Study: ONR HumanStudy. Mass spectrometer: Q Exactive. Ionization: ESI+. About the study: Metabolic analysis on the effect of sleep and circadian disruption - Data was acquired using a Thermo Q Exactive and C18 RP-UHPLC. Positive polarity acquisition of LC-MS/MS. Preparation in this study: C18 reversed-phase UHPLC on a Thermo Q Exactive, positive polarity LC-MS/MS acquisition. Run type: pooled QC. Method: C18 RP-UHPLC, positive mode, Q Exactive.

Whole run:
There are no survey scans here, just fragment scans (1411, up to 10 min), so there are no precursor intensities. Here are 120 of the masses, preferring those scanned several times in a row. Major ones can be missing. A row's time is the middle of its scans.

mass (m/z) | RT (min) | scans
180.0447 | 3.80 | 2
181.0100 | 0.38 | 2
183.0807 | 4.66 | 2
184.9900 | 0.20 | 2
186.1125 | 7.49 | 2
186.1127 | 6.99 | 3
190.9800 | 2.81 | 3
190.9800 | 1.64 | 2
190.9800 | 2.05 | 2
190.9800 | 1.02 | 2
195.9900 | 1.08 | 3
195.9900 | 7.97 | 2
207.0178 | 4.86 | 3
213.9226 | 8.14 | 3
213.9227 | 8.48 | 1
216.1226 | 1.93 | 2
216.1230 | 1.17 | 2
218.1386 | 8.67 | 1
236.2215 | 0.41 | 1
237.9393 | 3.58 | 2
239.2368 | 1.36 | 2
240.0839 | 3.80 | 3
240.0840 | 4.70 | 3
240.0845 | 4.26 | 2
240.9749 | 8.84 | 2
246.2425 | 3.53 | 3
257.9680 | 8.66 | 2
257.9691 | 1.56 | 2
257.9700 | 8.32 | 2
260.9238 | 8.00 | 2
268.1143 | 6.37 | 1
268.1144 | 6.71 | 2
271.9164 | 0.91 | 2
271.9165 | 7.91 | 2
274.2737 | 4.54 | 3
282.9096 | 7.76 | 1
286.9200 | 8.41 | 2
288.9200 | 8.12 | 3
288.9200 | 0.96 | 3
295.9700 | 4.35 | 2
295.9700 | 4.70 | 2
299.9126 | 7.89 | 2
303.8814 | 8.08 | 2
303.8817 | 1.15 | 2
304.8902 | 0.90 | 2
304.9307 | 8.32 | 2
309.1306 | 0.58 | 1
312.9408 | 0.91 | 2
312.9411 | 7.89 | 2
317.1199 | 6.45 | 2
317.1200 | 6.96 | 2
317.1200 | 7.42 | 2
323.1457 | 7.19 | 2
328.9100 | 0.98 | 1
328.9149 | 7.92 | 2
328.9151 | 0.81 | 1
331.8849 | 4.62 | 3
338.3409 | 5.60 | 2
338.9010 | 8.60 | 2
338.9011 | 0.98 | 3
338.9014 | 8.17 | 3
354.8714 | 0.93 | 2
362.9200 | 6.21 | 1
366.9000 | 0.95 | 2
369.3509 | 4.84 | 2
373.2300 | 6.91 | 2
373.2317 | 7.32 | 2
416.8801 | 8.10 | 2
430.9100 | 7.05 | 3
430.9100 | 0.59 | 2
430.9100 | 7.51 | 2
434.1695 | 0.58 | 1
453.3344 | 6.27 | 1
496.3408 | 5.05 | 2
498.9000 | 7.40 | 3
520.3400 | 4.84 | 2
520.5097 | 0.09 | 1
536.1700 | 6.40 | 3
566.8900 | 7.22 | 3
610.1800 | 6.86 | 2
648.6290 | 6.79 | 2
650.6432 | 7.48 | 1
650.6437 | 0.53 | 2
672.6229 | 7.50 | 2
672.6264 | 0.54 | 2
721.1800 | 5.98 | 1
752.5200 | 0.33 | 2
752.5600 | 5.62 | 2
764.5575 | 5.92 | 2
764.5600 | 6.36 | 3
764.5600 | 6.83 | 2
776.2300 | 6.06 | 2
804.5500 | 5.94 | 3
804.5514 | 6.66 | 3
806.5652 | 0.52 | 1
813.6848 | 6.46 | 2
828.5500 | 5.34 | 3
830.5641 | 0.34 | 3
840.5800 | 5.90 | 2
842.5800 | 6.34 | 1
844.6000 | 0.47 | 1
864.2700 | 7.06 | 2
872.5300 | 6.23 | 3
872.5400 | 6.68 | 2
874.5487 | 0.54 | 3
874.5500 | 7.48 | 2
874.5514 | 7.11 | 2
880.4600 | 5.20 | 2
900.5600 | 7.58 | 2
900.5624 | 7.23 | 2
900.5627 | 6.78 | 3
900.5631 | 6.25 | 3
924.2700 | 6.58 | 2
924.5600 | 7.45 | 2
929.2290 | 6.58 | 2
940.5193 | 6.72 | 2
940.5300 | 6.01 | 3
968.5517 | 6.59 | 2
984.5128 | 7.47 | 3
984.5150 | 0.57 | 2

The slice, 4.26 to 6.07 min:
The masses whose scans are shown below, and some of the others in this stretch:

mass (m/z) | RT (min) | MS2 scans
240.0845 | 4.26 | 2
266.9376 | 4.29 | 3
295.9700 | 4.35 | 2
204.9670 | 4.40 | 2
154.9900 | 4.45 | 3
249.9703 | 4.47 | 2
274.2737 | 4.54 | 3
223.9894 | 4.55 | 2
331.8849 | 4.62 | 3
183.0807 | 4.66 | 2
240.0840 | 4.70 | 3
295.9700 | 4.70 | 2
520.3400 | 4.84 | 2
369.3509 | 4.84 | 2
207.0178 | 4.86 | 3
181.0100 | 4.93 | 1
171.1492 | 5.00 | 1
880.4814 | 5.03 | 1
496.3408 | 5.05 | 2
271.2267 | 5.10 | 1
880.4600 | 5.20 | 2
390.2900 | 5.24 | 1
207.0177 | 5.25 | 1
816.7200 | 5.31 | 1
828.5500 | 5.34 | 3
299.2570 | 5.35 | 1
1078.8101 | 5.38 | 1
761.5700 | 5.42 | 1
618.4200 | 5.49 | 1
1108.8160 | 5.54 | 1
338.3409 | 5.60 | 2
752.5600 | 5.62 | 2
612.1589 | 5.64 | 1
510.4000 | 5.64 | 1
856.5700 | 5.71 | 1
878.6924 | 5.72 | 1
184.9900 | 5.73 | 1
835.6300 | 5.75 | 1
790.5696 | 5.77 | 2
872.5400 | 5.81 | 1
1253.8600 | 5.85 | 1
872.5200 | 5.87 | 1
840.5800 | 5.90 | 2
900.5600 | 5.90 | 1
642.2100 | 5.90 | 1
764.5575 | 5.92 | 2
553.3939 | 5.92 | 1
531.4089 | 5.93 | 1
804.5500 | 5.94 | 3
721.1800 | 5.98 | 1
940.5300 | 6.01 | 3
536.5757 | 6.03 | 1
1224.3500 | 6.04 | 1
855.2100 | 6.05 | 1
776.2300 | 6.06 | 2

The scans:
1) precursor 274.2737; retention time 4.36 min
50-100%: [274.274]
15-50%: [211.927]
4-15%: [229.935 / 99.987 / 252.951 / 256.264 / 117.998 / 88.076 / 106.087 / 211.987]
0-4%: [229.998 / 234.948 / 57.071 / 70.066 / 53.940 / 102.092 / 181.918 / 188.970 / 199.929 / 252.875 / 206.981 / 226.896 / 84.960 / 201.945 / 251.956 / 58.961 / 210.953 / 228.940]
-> Composition C16H36NO2+; not identified further.

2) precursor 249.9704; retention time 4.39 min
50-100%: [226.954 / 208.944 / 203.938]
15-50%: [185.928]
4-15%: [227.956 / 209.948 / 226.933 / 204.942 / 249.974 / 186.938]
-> Likely inorganic or metal-containing ion. Estimated probability 0.80.

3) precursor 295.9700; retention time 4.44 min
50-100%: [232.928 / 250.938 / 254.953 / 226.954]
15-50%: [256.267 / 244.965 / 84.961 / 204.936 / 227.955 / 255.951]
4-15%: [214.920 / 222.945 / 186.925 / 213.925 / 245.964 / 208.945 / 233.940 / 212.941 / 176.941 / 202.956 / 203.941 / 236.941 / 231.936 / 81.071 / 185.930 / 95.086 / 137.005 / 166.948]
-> Likely inorganic or metal-containing ion. Estimated probability 0.80.

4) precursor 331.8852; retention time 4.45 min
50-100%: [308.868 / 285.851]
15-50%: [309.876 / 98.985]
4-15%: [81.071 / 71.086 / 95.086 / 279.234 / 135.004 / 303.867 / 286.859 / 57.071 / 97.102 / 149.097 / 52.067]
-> Likely inorganic or metal-containing ion. Estimated probability 0.80.

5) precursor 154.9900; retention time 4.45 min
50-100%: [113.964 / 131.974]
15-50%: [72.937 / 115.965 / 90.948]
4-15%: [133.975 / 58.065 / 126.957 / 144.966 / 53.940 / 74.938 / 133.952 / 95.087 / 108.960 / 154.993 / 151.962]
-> Likely inorganic or metal-containing ion. Estimated probability 0.80.

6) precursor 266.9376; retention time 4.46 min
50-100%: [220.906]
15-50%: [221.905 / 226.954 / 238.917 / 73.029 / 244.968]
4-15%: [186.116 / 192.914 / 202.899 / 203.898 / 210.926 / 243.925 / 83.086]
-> Likely inorganic or metal-containing ion. Estimated probability 0.80.

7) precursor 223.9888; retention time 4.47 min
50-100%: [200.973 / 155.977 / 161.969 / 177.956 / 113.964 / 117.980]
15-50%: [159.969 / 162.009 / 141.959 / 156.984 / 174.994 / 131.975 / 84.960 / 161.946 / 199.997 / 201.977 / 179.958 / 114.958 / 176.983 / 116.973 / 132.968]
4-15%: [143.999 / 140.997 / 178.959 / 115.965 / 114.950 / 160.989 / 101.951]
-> Likely inorganic or metal-containing ion. This scan alone may not settle the call. Estimated probability 0.78.

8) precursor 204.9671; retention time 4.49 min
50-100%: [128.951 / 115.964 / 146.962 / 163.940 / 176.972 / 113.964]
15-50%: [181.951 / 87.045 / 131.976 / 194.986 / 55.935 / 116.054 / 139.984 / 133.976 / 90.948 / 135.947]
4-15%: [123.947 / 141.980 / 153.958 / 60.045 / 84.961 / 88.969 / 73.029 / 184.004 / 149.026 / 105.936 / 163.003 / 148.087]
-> Likely inorganic or metal-containing ion. Estimated probability 0.80.

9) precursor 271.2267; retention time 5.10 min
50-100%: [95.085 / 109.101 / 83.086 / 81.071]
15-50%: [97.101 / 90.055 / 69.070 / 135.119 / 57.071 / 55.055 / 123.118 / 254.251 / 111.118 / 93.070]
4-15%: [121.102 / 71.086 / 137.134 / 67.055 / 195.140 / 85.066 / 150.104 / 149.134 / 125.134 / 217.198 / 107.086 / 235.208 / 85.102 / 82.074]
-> Composition C16H31O3+; not identified further. Estimated probability 0.97.
Fragment ions: 55.055 = C4H7+; 57.071 = C4H9+; 67.055 = C5H7+; 69.070 = C5H9+; 71.086 = C5H11+; 81.071 = C6H9+ loss of C10H22O3; 83.086 = C6H11+ loss of C10H20O3; 85.066 = C5H9O+ loss of C11H22O2; 85.102 = C6H13+ loss of C10H18O3; 93.070 = C7H9+; 95.085 = C7H11+ loss of C9H20O3; 97.101 = C7H13+ loss of C9H18O3; 107.086 = C8H11+; 109.101 = C8H13+ loss of C8H18O3; 111.118 = C8H15+ loss of C8H16O3; 121.102 = C9H13+; 123.118 = C9H15+ loss of C7H16O3; 125.134 = C9H17+ loss of C7H14O3; 135.119 = C10H15+; 137.134 = C10H17+ loss of C6H14O3; 149.134 = C11H17+; 235.208 = C16H27O+ loss of 2 H2O

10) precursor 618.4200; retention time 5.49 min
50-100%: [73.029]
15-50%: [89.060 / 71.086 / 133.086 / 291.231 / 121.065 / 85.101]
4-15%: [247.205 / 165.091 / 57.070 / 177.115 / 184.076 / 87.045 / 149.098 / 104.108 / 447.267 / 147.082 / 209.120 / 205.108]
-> Ion formula probably C32H60NO10+. Estimated probability 0.63.
Fragment ions: 57.070 = C4H9+; 71.086 = C5H11+; 73.029 = C3H5O2+; 85.101 = C6H13+; 87.045 = C4H7O2+; 89.060 = C4H9O2+; 121.065 = C8H9O+; 133.086 = C6H13O3+; 147.082 = C10H11O+; 149.098 = C10H13O+; 165.091 = C10H13O2+; 184.076 = C12H10NO+; 205.108 = C9H17O5+; 247.205 = C17H27O+; 291.231 = C19H31O2+

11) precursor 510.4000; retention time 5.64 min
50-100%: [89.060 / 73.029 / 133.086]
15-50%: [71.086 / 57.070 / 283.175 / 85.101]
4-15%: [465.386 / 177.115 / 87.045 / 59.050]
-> Ion C26H56NO8+, likely [M+NH4]+ of C26H52O8; structure open. Estimated probability 0.97. Class: Carboxylic acids and derivatives.
Fragment ions: 57.070 = C4H9+; 59.050 = C3H7O+; 71.086 = C5H11+; 73.029 = C3H5O2+; 85.101 = C6H13+; 87.045 = C4H7O2+; 89.060 = C4H9O2+; 133.086 = C6H13O3+; 283.175 = C12H27O7+
Chance of each structure for C26H52O8 [M+NH4]+: CCCCCCCCCCCCCOCCOCCOCCOCCOCCOCCOC=O (in silico) 0.05; CCCCCCCCCCCCCC(=O)OCCOCCOCCOCCOCCOCCO 0.05; something else 0.90

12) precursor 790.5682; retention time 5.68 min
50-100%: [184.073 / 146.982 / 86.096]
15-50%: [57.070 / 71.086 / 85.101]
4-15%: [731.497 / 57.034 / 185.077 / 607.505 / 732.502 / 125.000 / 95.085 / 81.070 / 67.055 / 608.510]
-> Composition C44H82NNaO7P+; not identified further. Estimated probability 0.90.
Fragment ions: 57.034 = C3H5O+; 57.070 = C4H9+; 67.055 = C5H7+; 71.086 = C5H11+; 81.070 = C6H9+; 85.101 = C6H13+; 86.096 = C5H12N+; 95.085 = C7H11+; 146.982 = C2H5NaO4P+; 731.497 = C41H73NaO7P+ loss of C3H9N; 732.502 = C40H72NNaO7P+ loss of C4H10

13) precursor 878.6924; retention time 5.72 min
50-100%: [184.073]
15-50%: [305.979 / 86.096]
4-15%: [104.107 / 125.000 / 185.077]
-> [M+H]+ of PC O-44:5, C52H96NO7P. Estimated probability 0.97.
Fragment ions: 86.096 = C5H12N+; 104.107 = C5H14NO+; 125.000 = C2H6O4P+; 184.073 = C5H15NO4P+

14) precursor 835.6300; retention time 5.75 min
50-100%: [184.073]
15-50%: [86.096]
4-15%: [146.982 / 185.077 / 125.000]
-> Ion formula probably C48H88N2O7P+. This ion alone may not settle the call. Estimated probability 0.82.
Fragment ions: 86.096 = C5H12N+; 184.073 = C5H15NO4P+

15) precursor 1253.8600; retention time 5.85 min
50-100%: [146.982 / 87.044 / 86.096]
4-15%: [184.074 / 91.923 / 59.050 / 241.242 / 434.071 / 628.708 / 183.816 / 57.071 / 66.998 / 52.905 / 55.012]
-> No confident formula. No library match.

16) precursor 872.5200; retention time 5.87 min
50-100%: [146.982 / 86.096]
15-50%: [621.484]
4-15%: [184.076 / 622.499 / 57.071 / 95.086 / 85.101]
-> No confident formula. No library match.

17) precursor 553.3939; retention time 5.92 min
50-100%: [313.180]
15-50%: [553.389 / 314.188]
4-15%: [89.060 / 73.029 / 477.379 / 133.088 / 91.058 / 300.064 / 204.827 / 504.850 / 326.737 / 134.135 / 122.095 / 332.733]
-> Ion formula probably C30H58NaO5S+. This scan alone may not settle the call. Estimated probability 0.68.
Fragment ions: 73.029 = C3H5O2+; 91.058 = C4H11S+; 313.180 = C15H30NaO3S+; 553.389 = precursor
Chance of each structure for C30H58O5S [M+Na]+: Didodecyl 3,3'-sulphinylbispropionate, CCCCCCCCCCCCOC(=O)CC[S+]([O-])CCC(=O)OCCCCCCCCCCCC 0.24; something else 0.76

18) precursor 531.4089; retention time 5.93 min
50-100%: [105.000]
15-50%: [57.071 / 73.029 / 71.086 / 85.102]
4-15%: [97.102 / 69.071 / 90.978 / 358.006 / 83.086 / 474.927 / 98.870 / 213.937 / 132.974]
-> [M+H]+ of C30H58O5S; probably CCCCCCCCCCCCOC(=O)CCSCCC(=O)OCCCCCCC(O)CCCCC or a near isomer. Estimated probability 0.84.
Fragment ions: 57.071 = C4H9+; 69.071 = C5H9+; 71.086 = C5H11+; 73.029 = C3H5O2+; 83.086 = C6H11+; 85.102 = C6H13+; 97.102 = C7H13+; 105.000 = C3H5O2S+

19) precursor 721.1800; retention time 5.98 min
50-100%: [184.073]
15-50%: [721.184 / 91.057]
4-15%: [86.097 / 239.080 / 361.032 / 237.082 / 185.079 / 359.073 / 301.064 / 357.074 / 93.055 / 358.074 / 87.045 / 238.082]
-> No confident formula. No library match.

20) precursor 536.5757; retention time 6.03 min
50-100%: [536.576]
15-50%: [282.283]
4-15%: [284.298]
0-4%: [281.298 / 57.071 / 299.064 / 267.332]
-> Ion formula probably C36H74NO+. This scan alone may not settle the call.

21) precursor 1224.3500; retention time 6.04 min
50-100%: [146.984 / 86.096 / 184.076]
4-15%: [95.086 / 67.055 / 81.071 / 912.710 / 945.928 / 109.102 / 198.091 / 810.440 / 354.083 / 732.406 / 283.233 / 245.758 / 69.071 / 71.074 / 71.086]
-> No confident formula. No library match.

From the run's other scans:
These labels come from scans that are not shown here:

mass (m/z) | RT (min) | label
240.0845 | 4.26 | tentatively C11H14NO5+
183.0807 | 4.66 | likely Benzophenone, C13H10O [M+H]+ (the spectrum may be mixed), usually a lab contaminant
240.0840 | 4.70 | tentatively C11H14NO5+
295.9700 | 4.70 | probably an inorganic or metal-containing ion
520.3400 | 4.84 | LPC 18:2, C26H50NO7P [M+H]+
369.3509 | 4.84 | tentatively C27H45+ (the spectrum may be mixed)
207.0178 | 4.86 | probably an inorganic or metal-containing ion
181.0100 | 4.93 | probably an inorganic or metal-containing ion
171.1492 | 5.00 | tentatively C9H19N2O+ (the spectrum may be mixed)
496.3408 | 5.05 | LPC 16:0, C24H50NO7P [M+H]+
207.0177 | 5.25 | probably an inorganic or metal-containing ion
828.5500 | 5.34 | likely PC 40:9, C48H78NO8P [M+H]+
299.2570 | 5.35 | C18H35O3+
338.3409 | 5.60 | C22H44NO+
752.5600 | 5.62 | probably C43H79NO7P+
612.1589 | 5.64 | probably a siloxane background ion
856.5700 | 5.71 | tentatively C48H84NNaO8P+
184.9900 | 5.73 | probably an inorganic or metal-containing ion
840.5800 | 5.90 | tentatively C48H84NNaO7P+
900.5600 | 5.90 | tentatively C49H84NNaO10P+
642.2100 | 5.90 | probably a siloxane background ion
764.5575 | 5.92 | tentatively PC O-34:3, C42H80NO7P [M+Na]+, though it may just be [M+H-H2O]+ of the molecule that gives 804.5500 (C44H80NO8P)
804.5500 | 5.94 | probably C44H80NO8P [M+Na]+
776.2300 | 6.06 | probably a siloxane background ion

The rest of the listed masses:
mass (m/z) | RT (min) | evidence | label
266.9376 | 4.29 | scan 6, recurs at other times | probably an inorganic or metal-containing ion (perhaps background, or a peak's tail)
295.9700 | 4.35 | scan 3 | probably an inorganic or metal-containing ion
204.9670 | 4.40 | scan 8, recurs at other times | probably an inorganic or metal-containing ion (perhaps background, or a peak's tail)
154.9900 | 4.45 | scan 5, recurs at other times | probably an inorganic or metal-containing ion (perhaps background, or a peak's tail)
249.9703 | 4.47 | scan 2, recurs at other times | probably an inorganic or metal-containing ion (perhaps background, or a peak's tail)
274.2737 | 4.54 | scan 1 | probably C16H36NO2+
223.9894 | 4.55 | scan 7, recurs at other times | probably an inorganic or metal-containing ion (perhaps background, or a peak's tail)
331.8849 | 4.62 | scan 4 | probably an inorganic or metal-containing ion
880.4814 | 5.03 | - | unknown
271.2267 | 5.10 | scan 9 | C16H31O3+
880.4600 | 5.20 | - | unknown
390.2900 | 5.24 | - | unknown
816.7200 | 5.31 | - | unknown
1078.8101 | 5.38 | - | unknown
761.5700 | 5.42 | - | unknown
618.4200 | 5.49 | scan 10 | tentatively C32H60NO10+
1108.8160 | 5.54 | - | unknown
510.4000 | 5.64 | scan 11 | probably C26H52O8 [M+NH4]+
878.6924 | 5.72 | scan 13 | PC O-44:5, C52H96NO7P [M+H]+
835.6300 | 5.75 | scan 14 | tentatively C48H88N2O7P+
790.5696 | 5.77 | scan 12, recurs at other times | C44H82NNaO7P+ (perhaps background, or a peak's tail)
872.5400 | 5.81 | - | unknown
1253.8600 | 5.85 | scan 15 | unknown
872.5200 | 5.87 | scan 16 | unknown
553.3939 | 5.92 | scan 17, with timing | probably [M+Na]+ of the molecule that gives 531.4089 (likely CCCCCCCCCCCCOC(=O)CCSCCC(=O)OCCCCCCC(O)CCCCC or an isomer), usually a lab contaminant
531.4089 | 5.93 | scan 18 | likely CCCCCCCCCCCCOC(=O)CCSCCC(=O)OCCCCCCC(O)CCCCC or an isomer, C30H58O5S [M+H]+, usually a lab contaminant
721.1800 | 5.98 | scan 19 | unknown
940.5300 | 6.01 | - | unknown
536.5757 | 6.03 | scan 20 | tentatively C36H74NO+
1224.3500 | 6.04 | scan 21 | unknown
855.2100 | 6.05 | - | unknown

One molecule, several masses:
- At 5.93 min, 2 masses probably come from one molecule, likely CCCCCCCCCCCCOC(=O)CCSCCC(=O)OCCCCCCC(O)CCCCC or an isomer (C30H58O5S), usually a lab contaminant: 531.4089 [M+H]+ and 553.3939 [M+Na]+.